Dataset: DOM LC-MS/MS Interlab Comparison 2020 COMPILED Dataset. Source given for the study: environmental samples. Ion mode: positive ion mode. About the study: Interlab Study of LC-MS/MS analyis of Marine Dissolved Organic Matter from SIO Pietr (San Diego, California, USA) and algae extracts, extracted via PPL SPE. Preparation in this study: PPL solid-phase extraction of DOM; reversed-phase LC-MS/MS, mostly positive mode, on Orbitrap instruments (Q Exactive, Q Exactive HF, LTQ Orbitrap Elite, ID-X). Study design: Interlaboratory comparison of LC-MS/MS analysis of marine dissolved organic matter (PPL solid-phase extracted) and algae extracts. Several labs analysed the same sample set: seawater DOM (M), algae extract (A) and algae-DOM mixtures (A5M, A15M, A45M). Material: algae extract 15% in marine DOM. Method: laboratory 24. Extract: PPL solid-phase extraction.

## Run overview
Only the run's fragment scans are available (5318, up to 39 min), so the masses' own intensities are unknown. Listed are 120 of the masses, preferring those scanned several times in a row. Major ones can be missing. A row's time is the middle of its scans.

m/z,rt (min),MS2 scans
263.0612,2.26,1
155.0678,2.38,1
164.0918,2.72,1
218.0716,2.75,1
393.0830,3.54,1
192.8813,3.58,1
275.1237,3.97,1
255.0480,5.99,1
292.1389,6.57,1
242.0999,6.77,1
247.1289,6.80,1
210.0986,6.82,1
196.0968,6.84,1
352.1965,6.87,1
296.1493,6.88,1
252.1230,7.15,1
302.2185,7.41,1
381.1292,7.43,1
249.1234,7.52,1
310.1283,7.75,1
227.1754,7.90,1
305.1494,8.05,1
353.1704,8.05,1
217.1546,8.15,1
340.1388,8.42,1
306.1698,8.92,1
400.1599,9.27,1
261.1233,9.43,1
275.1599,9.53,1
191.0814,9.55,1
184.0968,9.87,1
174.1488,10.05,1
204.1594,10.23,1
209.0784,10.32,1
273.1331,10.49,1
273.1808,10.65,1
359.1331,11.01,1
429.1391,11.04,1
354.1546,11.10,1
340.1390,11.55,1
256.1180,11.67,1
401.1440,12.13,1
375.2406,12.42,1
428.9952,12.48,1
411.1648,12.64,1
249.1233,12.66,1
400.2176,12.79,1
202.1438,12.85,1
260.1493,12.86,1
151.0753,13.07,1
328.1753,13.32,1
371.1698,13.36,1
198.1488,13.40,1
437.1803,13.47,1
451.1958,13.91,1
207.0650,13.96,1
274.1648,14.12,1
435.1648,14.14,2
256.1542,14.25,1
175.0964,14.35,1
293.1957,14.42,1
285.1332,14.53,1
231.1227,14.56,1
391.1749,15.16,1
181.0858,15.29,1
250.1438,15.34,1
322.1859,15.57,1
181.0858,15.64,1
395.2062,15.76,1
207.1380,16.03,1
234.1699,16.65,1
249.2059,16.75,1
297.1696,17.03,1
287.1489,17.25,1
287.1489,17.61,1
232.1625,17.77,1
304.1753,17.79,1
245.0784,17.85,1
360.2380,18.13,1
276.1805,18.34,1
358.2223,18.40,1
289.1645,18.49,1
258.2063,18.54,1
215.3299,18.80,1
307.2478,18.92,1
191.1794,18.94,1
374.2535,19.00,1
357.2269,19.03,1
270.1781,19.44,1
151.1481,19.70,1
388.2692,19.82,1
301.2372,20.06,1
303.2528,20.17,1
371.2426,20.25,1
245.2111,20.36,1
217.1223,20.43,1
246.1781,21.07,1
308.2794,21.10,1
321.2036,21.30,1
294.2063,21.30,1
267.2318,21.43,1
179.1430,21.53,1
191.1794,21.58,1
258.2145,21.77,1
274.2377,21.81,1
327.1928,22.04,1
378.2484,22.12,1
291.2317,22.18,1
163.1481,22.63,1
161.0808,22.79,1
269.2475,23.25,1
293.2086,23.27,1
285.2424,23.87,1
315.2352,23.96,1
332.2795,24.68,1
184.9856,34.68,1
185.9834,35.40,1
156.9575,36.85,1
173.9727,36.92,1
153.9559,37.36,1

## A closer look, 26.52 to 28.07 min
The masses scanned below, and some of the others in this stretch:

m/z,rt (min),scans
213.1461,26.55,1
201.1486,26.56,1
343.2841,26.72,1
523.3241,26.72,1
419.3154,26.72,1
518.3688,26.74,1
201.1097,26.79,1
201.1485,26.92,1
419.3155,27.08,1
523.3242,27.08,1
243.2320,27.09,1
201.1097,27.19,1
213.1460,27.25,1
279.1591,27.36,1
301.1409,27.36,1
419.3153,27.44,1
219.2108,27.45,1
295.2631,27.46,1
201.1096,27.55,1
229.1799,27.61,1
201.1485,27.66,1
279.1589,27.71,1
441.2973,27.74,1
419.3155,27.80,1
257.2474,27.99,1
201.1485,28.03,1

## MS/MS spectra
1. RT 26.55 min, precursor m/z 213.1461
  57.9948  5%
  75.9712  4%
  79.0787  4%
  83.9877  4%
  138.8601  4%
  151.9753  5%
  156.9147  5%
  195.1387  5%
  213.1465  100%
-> Ion formula C10H22NaO3+; adduct and structure open. This ion alone may not settle the call.

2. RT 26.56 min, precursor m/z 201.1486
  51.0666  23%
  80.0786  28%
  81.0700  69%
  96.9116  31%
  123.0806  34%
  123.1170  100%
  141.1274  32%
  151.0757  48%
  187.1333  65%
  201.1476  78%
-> C11H21O3+; most likely C11H20O3 as [M+H]+. No structure assigned. (p = 0.84).
Annotated peaks:
- 201.1476 C11H21O3+ precursor
- 187.1333 C10H19O3+
- 141.1274 C9H17O+
- 123.1170 C9H15+
- 123.0806 C8H11O+
- 81.0700 C6H9+

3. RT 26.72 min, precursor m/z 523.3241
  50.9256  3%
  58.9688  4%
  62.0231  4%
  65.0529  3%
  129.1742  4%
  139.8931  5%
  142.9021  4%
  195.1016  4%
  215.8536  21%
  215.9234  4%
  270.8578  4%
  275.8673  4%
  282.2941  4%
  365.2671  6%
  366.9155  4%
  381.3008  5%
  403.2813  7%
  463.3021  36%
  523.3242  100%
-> C27H48NaO8+; most likely C27H48O8 as [M+Na]+. No structure assigned. A better scan would help confirm this. (p = 0.91).
Possible structures for C27H48O8 [M+Na]+ (probability):
- 2,3-diacetyloxypropyl 12-acetyloxyoctadecanoate, CCCCCCC(CCCCCCCCCCC(=O)OCC(COC(C)=O)OC(C)=O)OC(C)=O: 0.14
- CCCCCCCC(CCCCCCCCCC(=O)OCC(COC(C)=O)OC(C)=O)OC(C)=O: 0.05
- 2,3-diacetyloxypropyl 3-acetyloxyoctadecanoate, CCCCCCCCCCCCCCCC(CC(=O)OCC(COC(C)=O)OC(C)=O)OC(C)=O: 0.04
- 1,3-diacetyloxypropan-2-yl 9-acetyloxyoctadecanoate, CCCCCCCCCC(CCCCCCCC(=O)OC(COC(C)=O)COC(C)=O)OC(C)=O: 0.03
- none of these: 0.74
Annotated peaks:
- 523.3242 C27H48NaO8+ precursor
- 463.3021 C25H44NaO6+
- 403.2813 C23H40NaO4+
- 381.3008 C23H41O4+
- 365.2671 C20H38NaO4+
- 195.1016 C11H15O3+

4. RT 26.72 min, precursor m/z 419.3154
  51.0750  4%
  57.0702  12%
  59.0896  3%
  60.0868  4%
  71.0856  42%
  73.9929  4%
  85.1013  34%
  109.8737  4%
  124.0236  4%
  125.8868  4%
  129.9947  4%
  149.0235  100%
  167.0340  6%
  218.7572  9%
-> Ranked ion formulas (unconfirmed): C26H43O4+, score 0.78. If right, neutral C26H42O4, [M+H]+. Under C26H43O4+: fragment formulas: 167.0340 C8H7O4+, 149.0235 C8H5O3+, 85.1013 C6H13+, 71.0856 C5H11+, 57.0702 C4H9+. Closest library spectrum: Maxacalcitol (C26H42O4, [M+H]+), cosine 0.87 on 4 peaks; too weak to name it.

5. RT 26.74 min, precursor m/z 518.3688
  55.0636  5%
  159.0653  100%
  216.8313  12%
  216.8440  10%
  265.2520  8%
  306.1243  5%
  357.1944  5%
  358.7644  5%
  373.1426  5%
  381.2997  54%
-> Appears at about the same time as scan 3, and together they fit one molecule, C27H48O8, as [M+Na]+ there and [M+NH4]+ here. [M+NH4]+ of C27H48O8; a weak lead is 2,3-diacetyloxypropyl 9-acetyloxyoctadecanoate, CCCCCCCCCC(CCCCCCCC(=O)OCC(COC(C)=O)OC(C)=O)OC(C)=O or something close to it. (p = 0.52).
Annotated peaks:
- 381.2997 C23H41O4+
- 265.2520 C18H33O+
- 159.0653 C7H11O4+

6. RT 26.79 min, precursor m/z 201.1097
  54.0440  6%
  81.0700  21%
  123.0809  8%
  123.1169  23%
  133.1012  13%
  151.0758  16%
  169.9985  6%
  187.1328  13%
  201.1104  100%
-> Tentative composition C8H18NaO4+. This spectrum alone may not be enough to confirm it.

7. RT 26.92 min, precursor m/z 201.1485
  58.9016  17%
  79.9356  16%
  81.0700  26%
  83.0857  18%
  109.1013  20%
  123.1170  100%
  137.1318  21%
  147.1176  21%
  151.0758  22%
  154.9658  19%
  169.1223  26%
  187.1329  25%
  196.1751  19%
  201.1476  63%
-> C11H21O3+; most likely C11H20O3 as [M+H]+. No structure assigned. (p = 0.81).
Annotated peaks:
- 201.1476 C11H21O3+ precursor
- 187.1329 C10H19O3+
- 169.1223 C10H17O2+
- 147.1176 C11H15+
- 137.1318 C10H17+
- 123.1170 C9H15+
- 109.1013 C8H13+
- 83.0857 C6H11+
- 81.0700 C6H9+

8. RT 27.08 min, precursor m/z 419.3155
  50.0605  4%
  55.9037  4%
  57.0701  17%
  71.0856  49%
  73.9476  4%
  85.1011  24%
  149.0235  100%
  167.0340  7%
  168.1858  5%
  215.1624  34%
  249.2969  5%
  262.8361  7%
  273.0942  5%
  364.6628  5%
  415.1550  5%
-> Small ions: 85.1011 C6H13+, 71.0856 C5H11+, 57.0701 C4H9+. No confident formula. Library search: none.

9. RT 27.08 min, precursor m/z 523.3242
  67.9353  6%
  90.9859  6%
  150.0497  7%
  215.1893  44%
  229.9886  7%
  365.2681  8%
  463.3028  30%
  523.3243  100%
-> Tentative composition C27H48NaO8+. A better scan would help confirm this.

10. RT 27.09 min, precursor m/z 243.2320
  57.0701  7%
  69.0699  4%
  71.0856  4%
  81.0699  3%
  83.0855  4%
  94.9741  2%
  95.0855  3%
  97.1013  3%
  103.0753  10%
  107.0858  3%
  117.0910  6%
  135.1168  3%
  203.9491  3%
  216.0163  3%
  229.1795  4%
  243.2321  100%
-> C15H31O2+; most likely C15H30O2 as [M+H]+. No structure assigned. (p = 0.93). Class: Fatty Acyls.
Possible structures for C15H30O2 [M+H]+ (probability):
- Methyl tetradecanoate, CCCCCCCCCCCCCC(=O)OC: 0.10
- none of these: 0.90
Annotated peaks:
- 243.2321 C15H31O2+ precursor
- 117.0910 C6H13O2+
- 107.0858 C8H11+
- 103.0753 C5H11O2+
- 97.1013 C7H13+
- 95.0855 C7H11+
- 83.0855 C6H11+
- 81.0699 C6H9+
- 71.0856 C5H11+
- 69.0699 C5H9+
- 57.0701 C4H9+

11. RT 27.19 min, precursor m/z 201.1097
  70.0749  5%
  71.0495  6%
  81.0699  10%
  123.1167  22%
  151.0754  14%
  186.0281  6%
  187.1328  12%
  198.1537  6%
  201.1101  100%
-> Tentative composition C8H18NaO4+. This spectrum alone may not be enough to confirm it.

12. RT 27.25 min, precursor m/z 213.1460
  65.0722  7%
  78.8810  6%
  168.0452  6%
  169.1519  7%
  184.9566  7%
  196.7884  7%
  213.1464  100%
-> Ion formula C10H22NaO3+; adduct and structure open. This ion alone may not settle the call.

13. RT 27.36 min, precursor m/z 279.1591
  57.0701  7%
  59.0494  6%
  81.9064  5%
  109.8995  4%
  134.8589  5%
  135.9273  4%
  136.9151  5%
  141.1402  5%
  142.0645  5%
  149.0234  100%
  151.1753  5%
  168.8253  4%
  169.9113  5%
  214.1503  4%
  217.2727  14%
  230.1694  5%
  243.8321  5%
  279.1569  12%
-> C16H23O4+; most likely C16H22O4 as [M+H]+. No structure assigned. (p = 0.87). Class: Benzene and substituted derivatives.
Annotated peaks:
- 279.1569 C16H23O4+ precursor
- 149.0234 C8H5O3+
- 59.0494 C3H7O+
- 57.0701 C4H9+

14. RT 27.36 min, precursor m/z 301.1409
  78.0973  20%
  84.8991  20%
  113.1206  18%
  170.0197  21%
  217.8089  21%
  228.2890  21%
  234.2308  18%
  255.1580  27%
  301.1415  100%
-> Ion formula C16H22NaO4+; adduct and structure open. This ion alone may not settle the call.

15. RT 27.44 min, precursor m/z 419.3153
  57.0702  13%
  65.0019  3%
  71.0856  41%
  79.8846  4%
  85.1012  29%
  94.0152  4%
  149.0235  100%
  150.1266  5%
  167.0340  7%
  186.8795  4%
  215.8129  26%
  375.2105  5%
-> Ranked ion formulas (unconfirmed): C26H43O4+, score 0.81. Under C26H43O4+: fragments: 167.0340 C8H7O4+, 149.0235 C8H5O3+, 85.1012 C6H13+, 71.0856 C5H11+, 57.0702 C4H9+. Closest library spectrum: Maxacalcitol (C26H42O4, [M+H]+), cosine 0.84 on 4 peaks; too weak to name it.

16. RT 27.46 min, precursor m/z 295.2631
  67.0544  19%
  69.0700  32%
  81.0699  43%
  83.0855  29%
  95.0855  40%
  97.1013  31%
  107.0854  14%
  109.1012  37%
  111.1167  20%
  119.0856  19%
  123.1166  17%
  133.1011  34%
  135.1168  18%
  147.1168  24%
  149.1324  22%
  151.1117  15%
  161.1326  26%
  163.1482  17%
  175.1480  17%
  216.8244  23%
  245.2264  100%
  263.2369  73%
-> Tentatively the lipid FA 18:1;O methyl ester (C19H36O3, [M+H-H2O]+). (p = 0.64).
Annotated peaks:
- 263.2369 C18H31O+
- 245.2264 C18H29+
- 163.1482 C12H19+
- 161.1326 C12H17+
- 151.1117 C10H15O+
- 149.1324 C11H17+
- 147.1168 C11H15+
- 135.1168 C10H15+
- 133.1011 C10H13+
- 123.1166 C9H15+
- 119.0856 C9H11+
- 111.1167 C8H15+
- 109.1012 C8H13+
- 107.0854 C8H11+
- 97.1013 C7H13+
- 95.0855 C7H11+
- 83.0855 C6H11+
- 81.0699 C6H9+
- 69.0700 C5H9+
- 67.0544 C5H7+

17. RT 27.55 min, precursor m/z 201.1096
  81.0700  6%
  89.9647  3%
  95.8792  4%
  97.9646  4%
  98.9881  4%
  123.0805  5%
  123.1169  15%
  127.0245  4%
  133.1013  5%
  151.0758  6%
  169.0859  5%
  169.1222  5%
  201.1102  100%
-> No confident formula. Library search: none.

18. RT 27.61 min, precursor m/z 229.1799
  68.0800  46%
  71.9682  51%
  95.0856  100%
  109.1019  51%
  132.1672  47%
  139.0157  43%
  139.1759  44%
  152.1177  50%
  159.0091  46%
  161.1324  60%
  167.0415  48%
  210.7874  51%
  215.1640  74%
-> C13H25O3+; most likely C13H24O3 as [M+H]+. No structure assigned.

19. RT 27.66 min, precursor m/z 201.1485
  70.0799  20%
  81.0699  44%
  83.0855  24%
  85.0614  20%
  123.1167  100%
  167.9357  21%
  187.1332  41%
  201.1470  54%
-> C11H21O3+; most likely C11H20O3 as [M+H]+. No structure assigned. (p = 0.83).
Annotated peaks:
- 201.1470 C11H21O3+ precursor
- 187.1332 C10H19O3+
- 123.1167 C9H15+
- 83.0855 C6H11+
- 81.0699 C6H9+

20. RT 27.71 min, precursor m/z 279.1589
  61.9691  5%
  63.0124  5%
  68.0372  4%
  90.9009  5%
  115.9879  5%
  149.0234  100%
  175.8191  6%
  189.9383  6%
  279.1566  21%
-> C16H23O4+; most likely C16H22O4 as [M+H]+. No structure assigned. (p = 0.82). Class: Benzene and substituted derivatives.
Possible structures for C16H22O4 [M+H]+ (probability):
- Dibutyl phthalate, CCCCOC(=O)c1ccccc1C(=O)OCCCC: 0.15
- Octyl hydrogen phthalate, CCCCCCCCOC(=O)c1ccccc1C(=O)O: 0.05
- Diisobutyl phthalate, CC(C)COC(=O)c1ccccc1C(=O)OCC(C)C: 0.04
- none of these: 0.76
Annotated peaks:
- 279.1566 C16H23O4+ precursor
- 149.0234 C8H5O3+

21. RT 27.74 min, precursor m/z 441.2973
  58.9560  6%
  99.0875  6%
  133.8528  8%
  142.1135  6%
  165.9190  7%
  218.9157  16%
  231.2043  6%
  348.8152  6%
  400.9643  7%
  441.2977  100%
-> Ion formula C26H42NaO4+; adduct and structure open. This ion alone may not settle the call.

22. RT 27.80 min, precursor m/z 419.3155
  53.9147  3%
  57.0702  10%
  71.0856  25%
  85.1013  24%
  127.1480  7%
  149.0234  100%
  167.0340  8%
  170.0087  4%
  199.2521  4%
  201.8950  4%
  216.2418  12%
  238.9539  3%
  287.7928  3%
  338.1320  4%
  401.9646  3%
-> Likely Diisononyl phthalate, CC(C)CCCCCCOC(=O)c1ccccc1C(=O)OCCCCCCC(C)C or a close isomer (C26H42O4, [M+H]+). (p = 0.83). Class: Benzene and substituted derivatives.
Possible structures for C26H42O4 [M+H]+ (probability):
- Diisononyl phthalate, CC(C)CCCCCCOC(=O)c1ccccc1C(=O)OCCCCCCC(C)C: 0.36
- Bis(3,5,5-trimethylhexyl) phthalate, CC(CCOC(=O)c1ccccc1C(=O)OCCC(C)CC(C)(C)C)CC(C)(C)C: 0.08
- none of these: 0.56
Annotated peaks:
- 167.0340 C8H7O4+
- 149.0234 C8H5O3+
- 127.1480 C9H19+
- 85.1013 C6H13+
- 71.0856 C5H11+
- 57.0702 C4H9+

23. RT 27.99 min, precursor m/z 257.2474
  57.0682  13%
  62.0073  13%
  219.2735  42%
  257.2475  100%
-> Tentative composition C16H33O2+. A better scan would help confirm this.

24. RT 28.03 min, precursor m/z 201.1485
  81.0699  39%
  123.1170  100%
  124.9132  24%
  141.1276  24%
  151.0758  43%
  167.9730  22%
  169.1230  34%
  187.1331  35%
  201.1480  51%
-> C11H21O3+; most likely C11H20O3 as [M+H]+. No structure assigned. (p = 0.85).
Annotated peaks:
- 201.1480 C11H21O3+ precursor
- 187.1331 C10H19O3+
- 169.1230 C10H17O2+
- 141.1276 C9H17O+
- 123.1170 C9H15+
- 81.0699 C6H9+

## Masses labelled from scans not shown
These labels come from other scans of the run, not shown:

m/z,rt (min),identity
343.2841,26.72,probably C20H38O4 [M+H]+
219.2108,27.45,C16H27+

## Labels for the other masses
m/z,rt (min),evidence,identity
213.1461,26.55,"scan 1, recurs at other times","probably C10H22NaO3+ (perhaps background, or a peak's tail)"
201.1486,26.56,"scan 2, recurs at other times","probably C11H20O3 [M+H]+ (perhaps background, or a peak's tail)"
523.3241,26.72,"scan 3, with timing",probably [M+Na]+ of the molecule that gives 518.3688 (C27H48O8)
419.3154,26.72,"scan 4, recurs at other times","not assigned (perhaps background, or a peak's tail)"
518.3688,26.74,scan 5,"tentatively 2,3-diacetyloxypropyl 9-acetyloxyoctadecanoate or an isomer, C27H48O8 [M+NH4]+"
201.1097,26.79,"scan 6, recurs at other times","tentatively C8H18NaO4+ (perhaps background, or a peak's tail)"
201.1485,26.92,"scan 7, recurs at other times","probably C11H20O3 [M+H]+ (perhaps background, or a peak's tail)"
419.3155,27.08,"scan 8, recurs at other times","not assigned (perhaps background, or a peak's tail)"
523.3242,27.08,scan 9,tentatively C27H48NaO8+
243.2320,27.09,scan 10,probably C15H30O2 [M+H]+
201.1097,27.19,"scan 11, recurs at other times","tentatively C8H18NaO4+ (perhaps background, or a peak's tail)"
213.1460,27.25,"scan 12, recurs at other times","probably C10H22NaO3+ (perhaps background, or a peak's tail)"
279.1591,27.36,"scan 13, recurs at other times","probably C16H22O4 [M+H]+ (perhaps background, or a peak's tail)"
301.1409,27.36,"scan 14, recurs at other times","probably C16H22NaO4+ (perhaps background, or a peak's tail)"
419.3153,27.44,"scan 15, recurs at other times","not assigned (perhaps background, or a peak's tail)"
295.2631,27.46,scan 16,"tentatively FA 18:1;O methyl ester, C19H36O3 [M+H-H2O]+"
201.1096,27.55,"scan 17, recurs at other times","not assigned (perhaps background, or a peak's tail)"
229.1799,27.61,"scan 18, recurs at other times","probably C13H24O3 [M+H]+ (perhaps background, or a peak's tail)"
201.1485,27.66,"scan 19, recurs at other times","probably C11H20O3 [M+H]+ (perhaps background, or a peak's tail)"
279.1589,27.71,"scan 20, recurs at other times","probably C16H22O4 [M+H]+ (perhaps background, or a peak's tail)"
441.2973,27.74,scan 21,probably C26H42NaO4+
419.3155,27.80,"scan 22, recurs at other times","likely Diisononyl phthalate or an isomer, C26H42O4 [M+H]+, usually a lab contaminant (perhaps background, or a peak's tail)"
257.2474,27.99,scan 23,tentatively C16H33O2+
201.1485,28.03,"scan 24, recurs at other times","probably C11H20O3 [M+H]+ (perhaps background, or a peak's tail)"

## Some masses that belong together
- At 26.74 min, 2 masses probably come from one molecule, tentatively 2,3-diacetyloxypropyl 9-acetyloxyoctadecanoate or an isomer (C27H48O8): 518.3688 [M+NH4]+ and 523.3241 [M+Na]+.